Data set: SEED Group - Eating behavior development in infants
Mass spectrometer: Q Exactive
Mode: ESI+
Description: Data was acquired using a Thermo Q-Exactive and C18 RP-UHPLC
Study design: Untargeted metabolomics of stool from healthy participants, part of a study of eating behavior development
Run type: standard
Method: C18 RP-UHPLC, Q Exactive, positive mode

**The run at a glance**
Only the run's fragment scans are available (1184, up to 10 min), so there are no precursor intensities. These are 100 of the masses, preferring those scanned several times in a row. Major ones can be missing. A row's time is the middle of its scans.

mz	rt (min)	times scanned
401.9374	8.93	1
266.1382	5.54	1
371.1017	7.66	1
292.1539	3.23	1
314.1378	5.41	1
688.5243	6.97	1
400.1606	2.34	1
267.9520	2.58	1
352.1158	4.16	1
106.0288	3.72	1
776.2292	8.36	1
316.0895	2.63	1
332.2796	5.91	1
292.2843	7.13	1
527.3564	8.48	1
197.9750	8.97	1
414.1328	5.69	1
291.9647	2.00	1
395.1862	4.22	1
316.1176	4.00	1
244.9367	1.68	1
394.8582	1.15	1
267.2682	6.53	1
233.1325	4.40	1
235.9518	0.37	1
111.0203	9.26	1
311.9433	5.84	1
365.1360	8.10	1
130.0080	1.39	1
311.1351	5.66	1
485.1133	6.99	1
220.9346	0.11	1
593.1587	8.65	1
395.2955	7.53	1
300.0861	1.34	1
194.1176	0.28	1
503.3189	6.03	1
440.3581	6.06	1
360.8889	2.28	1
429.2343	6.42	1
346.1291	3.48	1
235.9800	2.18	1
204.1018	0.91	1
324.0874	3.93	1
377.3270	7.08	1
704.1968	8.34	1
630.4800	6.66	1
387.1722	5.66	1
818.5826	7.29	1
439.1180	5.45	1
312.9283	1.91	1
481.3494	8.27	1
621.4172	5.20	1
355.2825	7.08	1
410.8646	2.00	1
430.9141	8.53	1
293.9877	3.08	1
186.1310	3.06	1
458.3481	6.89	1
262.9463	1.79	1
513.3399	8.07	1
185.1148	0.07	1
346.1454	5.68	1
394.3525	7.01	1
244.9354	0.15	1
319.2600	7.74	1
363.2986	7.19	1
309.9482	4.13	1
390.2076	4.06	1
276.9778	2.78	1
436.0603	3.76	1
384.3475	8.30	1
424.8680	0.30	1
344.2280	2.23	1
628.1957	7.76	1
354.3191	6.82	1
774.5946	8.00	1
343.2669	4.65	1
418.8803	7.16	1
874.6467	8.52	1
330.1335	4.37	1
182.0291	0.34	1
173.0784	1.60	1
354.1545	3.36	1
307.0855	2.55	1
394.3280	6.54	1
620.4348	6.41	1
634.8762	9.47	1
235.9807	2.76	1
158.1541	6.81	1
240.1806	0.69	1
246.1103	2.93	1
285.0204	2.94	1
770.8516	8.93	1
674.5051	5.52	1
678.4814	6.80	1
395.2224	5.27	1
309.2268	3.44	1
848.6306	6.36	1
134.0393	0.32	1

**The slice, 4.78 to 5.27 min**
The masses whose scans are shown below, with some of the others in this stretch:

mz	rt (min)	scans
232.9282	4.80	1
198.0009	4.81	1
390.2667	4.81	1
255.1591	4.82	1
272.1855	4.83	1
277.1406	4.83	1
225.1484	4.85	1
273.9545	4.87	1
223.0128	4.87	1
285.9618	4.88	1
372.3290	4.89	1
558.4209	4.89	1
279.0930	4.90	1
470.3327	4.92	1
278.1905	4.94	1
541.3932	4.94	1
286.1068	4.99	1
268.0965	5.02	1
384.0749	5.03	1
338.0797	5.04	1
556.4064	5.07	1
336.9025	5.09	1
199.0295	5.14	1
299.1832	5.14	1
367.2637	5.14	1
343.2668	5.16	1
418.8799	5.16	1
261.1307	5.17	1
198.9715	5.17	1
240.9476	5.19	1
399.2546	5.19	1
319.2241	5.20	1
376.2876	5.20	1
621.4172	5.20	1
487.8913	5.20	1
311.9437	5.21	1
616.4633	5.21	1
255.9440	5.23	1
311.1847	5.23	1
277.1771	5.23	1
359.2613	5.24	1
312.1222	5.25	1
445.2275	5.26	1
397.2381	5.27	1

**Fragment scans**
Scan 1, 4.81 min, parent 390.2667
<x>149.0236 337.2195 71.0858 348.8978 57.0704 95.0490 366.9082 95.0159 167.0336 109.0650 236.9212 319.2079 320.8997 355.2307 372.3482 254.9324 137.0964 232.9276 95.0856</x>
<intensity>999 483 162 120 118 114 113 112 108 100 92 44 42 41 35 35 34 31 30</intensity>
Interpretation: Formula candidates: C20H40NO4S+ 0.63. The first would be C20H39NO4S as [M+H]+. Assuming C20H40NO4S+: fragments: 355.2307 C20H35O3S+, 337.2195 C20H33O2S+, 319.2079 C20H31OS+, 109.0650 C7H9O+, 95.0490 C6H7O+, 95.0159 C2H7O2S+, 71.0858 C5H11+, 57.0704 C4H9+.

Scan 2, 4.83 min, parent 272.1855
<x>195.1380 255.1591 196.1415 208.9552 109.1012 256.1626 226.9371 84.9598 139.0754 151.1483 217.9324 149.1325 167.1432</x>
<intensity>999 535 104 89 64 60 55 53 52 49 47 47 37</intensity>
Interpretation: C14H26NO4+; most likely C14H22O4 as [M+NH4]+. No structure assigned.
Fragment ions:
- 109.1012 = C8H13+
- 139.0754 = C8H11O2+
- 149.1325 = C11H17+
- 151.1483 = C11H19+
- 195.1380 = C12H19O2+ (loss of C2H7NO2)
- 255.1591 = C14H23O4+ (loss of NH3)
Ranked candidates for C14H22O4 [M+NH4]+:
- 0.17 CCC1(C(C)C)OC(=O)C(=C(C)OC(C)=O)C1C
- 0.06 CC(C)(C)CC(C)(C)C1=CC(=O)OC1CC(=O)O
- 0.05 CCC1(CC)OC(=O)C(=C(C)OC(C)=O)C1(C)C
- 0.72 none of these

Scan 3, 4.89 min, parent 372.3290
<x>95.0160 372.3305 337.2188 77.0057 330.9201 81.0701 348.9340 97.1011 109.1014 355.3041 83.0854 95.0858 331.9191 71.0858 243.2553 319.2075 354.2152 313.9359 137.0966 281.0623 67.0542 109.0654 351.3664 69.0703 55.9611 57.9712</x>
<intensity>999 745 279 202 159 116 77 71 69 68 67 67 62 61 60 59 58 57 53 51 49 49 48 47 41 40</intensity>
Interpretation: Low-mass fragments fit 109.1014 C8H13+, 97.1011 C7H13+, 95.0858 C7H11+, 83.0854 C6H11+, 81.0701 C6H9+, 71.0858 C5H11+.

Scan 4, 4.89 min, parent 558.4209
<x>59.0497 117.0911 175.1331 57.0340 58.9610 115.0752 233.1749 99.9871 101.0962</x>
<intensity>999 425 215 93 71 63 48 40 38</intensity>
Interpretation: [M+NH4]+ of C27H56O10: PPG (9), CC(O)COC(C)COC(C)COC(C)COC(C)COC(C)COC(C)COC(C)COC(C)CO.
Fragment ions:
- 57.0340 = C3H5O+
- 59.0497 = C3H7O+
- 115.0752 = C6H11O2+
- 117.0911 = C6H13O2+
- 175.1331 = C9H19O3+
- 233.1749 = C12H25O4+
Ranked candidates for C27H56O10 [M+NH4]+:
- 0.97 PPG (9), CC(O)COC(C)COC(C)COC(C)COC(C)COC(C)COC(C)COC(C)COC(C)CO
- 0.03 none of these

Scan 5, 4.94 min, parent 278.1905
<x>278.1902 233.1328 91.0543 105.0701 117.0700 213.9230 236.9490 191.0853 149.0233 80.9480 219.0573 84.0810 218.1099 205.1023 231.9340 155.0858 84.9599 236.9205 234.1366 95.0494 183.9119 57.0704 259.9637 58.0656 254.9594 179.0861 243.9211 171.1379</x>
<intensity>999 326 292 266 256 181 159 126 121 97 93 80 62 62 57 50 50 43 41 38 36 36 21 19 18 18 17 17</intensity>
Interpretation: Ion formula C20H24N+; adduct and structure open.
Fragment ions:
- 57.0704 = C4H9+
- 58.0656 = C3H8N+
- 84.0810 = C5H10N+
- 91.0543 = C7H7+
- 105.0701 = C8H9+
- 117.0700 = C9H9+
- 155.0858 = C12H11+
- 179.0861 = C14H11+ (loss of C6H13N)
- 191.0853 = C15H11+ (loss of C5H13N)
- 205.1023 = C16H13+ (loss of C4H11N)
- 233.1328 = C18H17+ (loss of C2H7N)
- 278.1902 = precursor

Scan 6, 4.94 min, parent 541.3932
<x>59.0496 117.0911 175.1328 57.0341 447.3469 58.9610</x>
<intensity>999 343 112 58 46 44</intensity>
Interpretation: Appears at about the same time as scan 4, and together they fit one molecule, C27H56O10, as [M+NH4]+ there and [M+H]+ here. Putatively PPG (9) (C27H56O10, [M+H]+): C(OC(C)COC(C)COC(C)CO)C(C)OCC(C)OCC(C)OCC(C)OCC(C)OCC(C)O.
Fragment ions:
- 57.0341 = C3H5O+
- 59.0496 = C3H7O+
- 117.0911 = C6H13O2+
- 175.1328 = C9H19O3+

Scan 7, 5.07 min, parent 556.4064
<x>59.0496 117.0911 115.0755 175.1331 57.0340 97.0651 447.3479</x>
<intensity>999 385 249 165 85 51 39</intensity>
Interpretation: C27H58NO10+; most likely C27H54O10 as [M+NH4]+. No structure assigned.
Fragment ions:
- 57.0340 = C3H5O+
- 59.0496 = C3H7O+
- 97.0651 = C6H9O+
- 115.0755 = C6H11O2+
- 117.0911 = C6H13O2+
- 175.1331 = C9H19O3+
Ranked candidates for C27H54O10 [M+NH4]+:
- 0.11 CC(O)COC(C)COC(C)COC(C)COC(C)COC(C)COC(C)COC(C)COCC1CO1 (in silico)
- 0.03 CC(CO)OCC(C)OCC(C)OCC(C)OCC(C)OCC(C)OCC(C)OCC(C)OCC1CO1 (in silico)
- 0.86 none of these

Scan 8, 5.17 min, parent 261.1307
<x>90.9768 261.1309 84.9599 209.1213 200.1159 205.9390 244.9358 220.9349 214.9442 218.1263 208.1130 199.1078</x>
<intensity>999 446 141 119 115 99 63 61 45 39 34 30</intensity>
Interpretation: Likely inorganic or metal-containing ion.

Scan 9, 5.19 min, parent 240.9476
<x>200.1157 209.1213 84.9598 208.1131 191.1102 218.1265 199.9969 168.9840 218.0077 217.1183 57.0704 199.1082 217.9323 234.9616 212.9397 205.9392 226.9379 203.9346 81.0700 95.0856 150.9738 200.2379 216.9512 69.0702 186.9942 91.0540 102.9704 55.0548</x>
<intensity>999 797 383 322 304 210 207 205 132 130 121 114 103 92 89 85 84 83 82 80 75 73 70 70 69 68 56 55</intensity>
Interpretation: Likely inorganic or metal-containing ion. A better scan would help confirm this.

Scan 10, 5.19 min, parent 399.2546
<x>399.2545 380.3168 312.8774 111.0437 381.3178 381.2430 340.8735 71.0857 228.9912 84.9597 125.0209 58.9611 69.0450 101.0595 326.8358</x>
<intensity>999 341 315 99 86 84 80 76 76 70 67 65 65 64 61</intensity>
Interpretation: Losses from the precursor: H2O to 381.2430. Low-mass fragments fit 71.0857 C5H11+, 69.0450 C3H5N2+.

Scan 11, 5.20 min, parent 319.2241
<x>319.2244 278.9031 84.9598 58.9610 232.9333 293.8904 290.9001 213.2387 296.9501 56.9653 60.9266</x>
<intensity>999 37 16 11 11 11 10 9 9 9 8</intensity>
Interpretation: Ion formula probably C20H31O3+. A better scan would help confirm this.

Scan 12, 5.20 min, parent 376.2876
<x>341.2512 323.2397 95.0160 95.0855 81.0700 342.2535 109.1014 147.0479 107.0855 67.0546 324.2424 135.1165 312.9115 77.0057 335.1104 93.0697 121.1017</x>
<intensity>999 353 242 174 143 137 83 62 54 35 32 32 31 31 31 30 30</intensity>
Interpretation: Losses from the precursor: H2O + NH3 to 341.2512. Formula candidates: C20H42NO3S+ 0.58. The first would be C20H41NO3S as [M+H]+. Assuming C20H42NO3S+: assigned ions: 341.2512 C20H37O2S+, 323.2397 C20H35OS+, 147.0479 C6H11O2S+, 109.1014 C8H13+, 107.0855 C8H11+, 95.0855 C7H11+, 95.0160 C2H7O2S+, 81.0700 C6H9+.

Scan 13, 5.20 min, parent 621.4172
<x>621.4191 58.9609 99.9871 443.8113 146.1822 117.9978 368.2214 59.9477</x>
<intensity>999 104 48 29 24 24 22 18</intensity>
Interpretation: Ion formula probably C30H62NaO11+. A better scan would help confirm this.

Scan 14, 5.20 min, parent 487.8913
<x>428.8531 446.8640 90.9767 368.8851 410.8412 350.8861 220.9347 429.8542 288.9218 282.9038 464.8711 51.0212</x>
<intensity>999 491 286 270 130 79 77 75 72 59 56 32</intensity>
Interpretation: Likely inorganic or metal-containing ion.

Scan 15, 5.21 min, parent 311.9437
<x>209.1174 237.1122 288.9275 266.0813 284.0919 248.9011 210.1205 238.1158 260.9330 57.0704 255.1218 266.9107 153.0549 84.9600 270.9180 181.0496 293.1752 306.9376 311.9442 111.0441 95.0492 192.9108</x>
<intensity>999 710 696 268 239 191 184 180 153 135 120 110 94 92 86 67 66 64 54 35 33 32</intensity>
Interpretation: Likely inorganic or metal-containing ion. A better scan would help confirm this.

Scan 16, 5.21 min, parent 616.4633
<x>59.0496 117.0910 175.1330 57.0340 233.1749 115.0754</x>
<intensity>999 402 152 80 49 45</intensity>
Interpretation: [M+NH4]+ of C30H62O11, probably PPG (10), CC(O)COC(C)COC(C)COC(C)COC(C)COC(C)COC(C)COC(C)COC(C)COC(C)CO.
Fragment ions:
- 57.0340 = C3H5O+
- 59.0496 = C3H7O+
- 115.0754 = C6H11O2+
- 117.0910 = C6H13O2+
- 175.1330 = C9H19O3+
- 233.1749 = C12H25O4+
Ranked candidates for C30H62O11 [M+NH4]+:
- 0.81 PPG (10), CC(O)COC(C)COC(C)COC(C)COC(C)COC(C)COC(C)COC(C)COC(C)COC(C)CO
- 0.06 CC(O)COC(C)COC(C)COC(C)COC(C)COCC(C)OCC(C)OCC(C)OCC(C)OCC(C)O
- 0.13 none of these

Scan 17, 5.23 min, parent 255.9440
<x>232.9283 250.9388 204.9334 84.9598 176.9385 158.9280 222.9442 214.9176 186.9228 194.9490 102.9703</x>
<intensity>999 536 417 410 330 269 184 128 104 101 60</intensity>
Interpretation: Likely inorganic or metal-containing ion.

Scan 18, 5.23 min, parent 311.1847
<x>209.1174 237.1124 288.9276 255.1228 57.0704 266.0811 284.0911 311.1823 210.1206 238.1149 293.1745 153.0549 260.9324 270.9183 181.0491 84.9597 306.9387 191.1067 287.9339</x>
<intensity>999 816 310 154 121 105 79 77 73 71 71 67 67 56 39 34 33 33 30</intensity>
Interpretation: Ion formula probably C17H27O5+.
Fragment ions:
- 57.0704 = C4H9+
- 153.0549 = C8H9O3+
- 209.1174 = C12H17O3+
- 237.1124 = C13H17O4+ (loss of C4H10O)
- 255.1228 = C13H19O5+ (loss of C4H8)
- 293.1745 = C17H25O4+ (loss of H2O)
- 311.1823 = precursor

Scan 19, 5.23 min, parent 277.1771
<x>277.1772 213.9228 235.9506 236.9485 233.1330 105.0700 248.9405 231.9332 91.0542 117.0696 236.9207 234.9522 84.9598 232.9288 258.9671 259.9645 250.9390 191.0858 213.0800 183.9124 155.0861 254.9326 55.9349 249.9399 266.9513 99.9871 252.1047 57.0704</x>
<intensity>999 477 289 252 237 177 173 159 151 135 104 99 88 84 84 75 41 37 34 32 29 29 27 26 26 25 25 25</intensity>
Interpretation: Ion formula probably C15H26NaO3+. A better scan would help confirm this. Some main peaks are unassigned, so the spectrum may be mixed.

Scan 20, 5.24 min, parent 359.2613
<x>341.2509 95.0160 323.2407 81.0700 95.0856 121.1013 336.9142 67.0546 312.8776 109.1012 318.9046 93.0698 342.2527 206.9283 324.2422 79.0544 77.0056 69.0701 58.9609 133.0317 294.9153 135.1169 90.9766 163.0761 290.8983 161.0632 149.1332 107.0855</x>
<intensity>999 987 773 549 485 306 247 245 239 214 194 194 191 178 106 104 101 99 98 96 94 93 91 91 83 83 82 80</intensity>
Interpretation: Losses from the precursor: H2O to 341.2509, 2 H2O to 323.2407. Low-mass fragments fit 149.1332 C11H17+, 135.1169 C10H15+, 121.1013 C9H13+, 109.1012 C8H13+, 107.0855 C8H11+, 95.0856 C7H11+, 93.0698 C7H9+, 81.0700 C6H9+, 79.0544 C6H7+, 69.0701 C5H9+, 67.0546 C5H7+. Formula candidates: C20H39O3S+ 0.47.

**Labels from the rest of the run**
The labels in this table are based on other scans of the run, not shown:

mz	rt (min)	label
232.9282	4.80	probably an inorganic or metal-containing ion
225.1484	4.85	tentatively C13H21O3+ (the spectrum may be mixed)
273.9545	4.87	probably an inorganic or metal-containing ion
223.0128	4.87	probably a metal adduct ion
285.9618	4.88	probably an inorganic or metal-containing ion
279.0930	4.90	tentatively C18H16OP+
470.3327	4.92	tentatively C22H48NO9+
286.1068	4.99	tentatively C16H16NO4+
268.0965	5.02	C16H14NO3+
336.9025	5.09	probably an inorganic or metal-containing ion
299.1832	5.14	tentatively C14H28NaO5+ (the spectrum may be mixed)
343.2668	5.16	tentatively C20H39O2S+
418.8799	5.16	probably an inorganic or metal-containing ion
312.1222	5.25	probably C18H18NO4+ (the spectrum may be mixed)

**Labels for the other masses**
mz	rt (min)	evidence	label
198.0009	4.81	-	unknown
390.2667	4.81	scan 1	unknown
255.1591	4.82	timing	probably [M+H]+ of the molecule that gives 272.1855 (C14H22O4)
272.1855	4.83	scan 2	probably C14H22O4 [M+NH4]+
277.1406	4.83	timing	probably [M+Na]+ of the molecule that gives 272.1855 (C14H22O4)
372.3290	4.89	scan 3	unknown
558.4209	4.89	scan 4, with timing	probably [M+NH4]+ of the molecule that gives 541.3932 (putatively PPG (9)), usually a lab contaminant
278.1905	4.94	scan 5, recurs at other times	C20H24N+ (perhaps background, or a peak's tail)
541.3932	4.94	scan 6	putatively PPG (9), C27H56O10 [M+H]+, usually a lab contaminant
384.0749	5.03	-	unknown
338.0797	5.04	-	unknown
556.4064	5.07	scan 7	probably C27H54O10 [M+NH4]+
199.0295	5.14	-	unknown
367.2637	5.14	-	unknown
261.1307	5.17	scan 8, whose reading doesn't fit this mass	unknown
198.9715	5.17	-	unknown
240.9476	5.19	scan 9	probably an inorganic or metal-containing ion
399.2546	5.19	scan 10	unknown
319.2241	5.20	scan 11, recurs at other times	tentatively C20H31O3+ (perhaps background, or a peak's tail)
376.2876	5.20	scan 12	unknown
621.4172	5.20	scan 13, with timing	probably [M+Na]+ of the molecule that gives 616.4633 (likely PPG (10)), usually a lab contaminant
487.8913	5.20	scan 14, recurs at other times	probably an inorganic or metal-containing ion (perhaps background, or a peak's tail)
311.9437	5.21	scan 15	probably an inorganic or metal-containing ion
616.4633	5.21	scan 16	likely PPG (10), C30H62O11 [M+NH4]+, usually a lab contaminant
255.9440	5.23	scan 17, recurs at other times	probably an inorganic or metal-containing ion (perhaps background, or a peak's tail)
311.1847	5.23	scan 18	tentatively C17H27O5+
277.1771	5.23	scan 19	tentatively C15H26NaO3+ (the spectrum may be mixed)
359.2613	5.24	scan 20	unknown
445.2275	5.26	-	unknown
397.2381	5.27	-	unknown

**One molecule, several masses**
- At 4.83 min, 3 masses probably come from one molecule, C14H22O4: 272.1855 [M+NH4]+, 255.1591 [M+H]+ and 277.1406 [M+Na]+.
- At 4.94 min, 2 masses probably come from one molecule, putatively PPG (9) (C27H56O10), usually a lab contaminant: 541.3932 [M+H]+ and 558.4209 [M+NH4]+.
- At 5.21 min, 2 masses probably come from one molecule, likely PPG (10) (C30H62O11), usually a lab contaminant: 616.4633 [M+NH4]+ and 621.4172 [M+Na]+.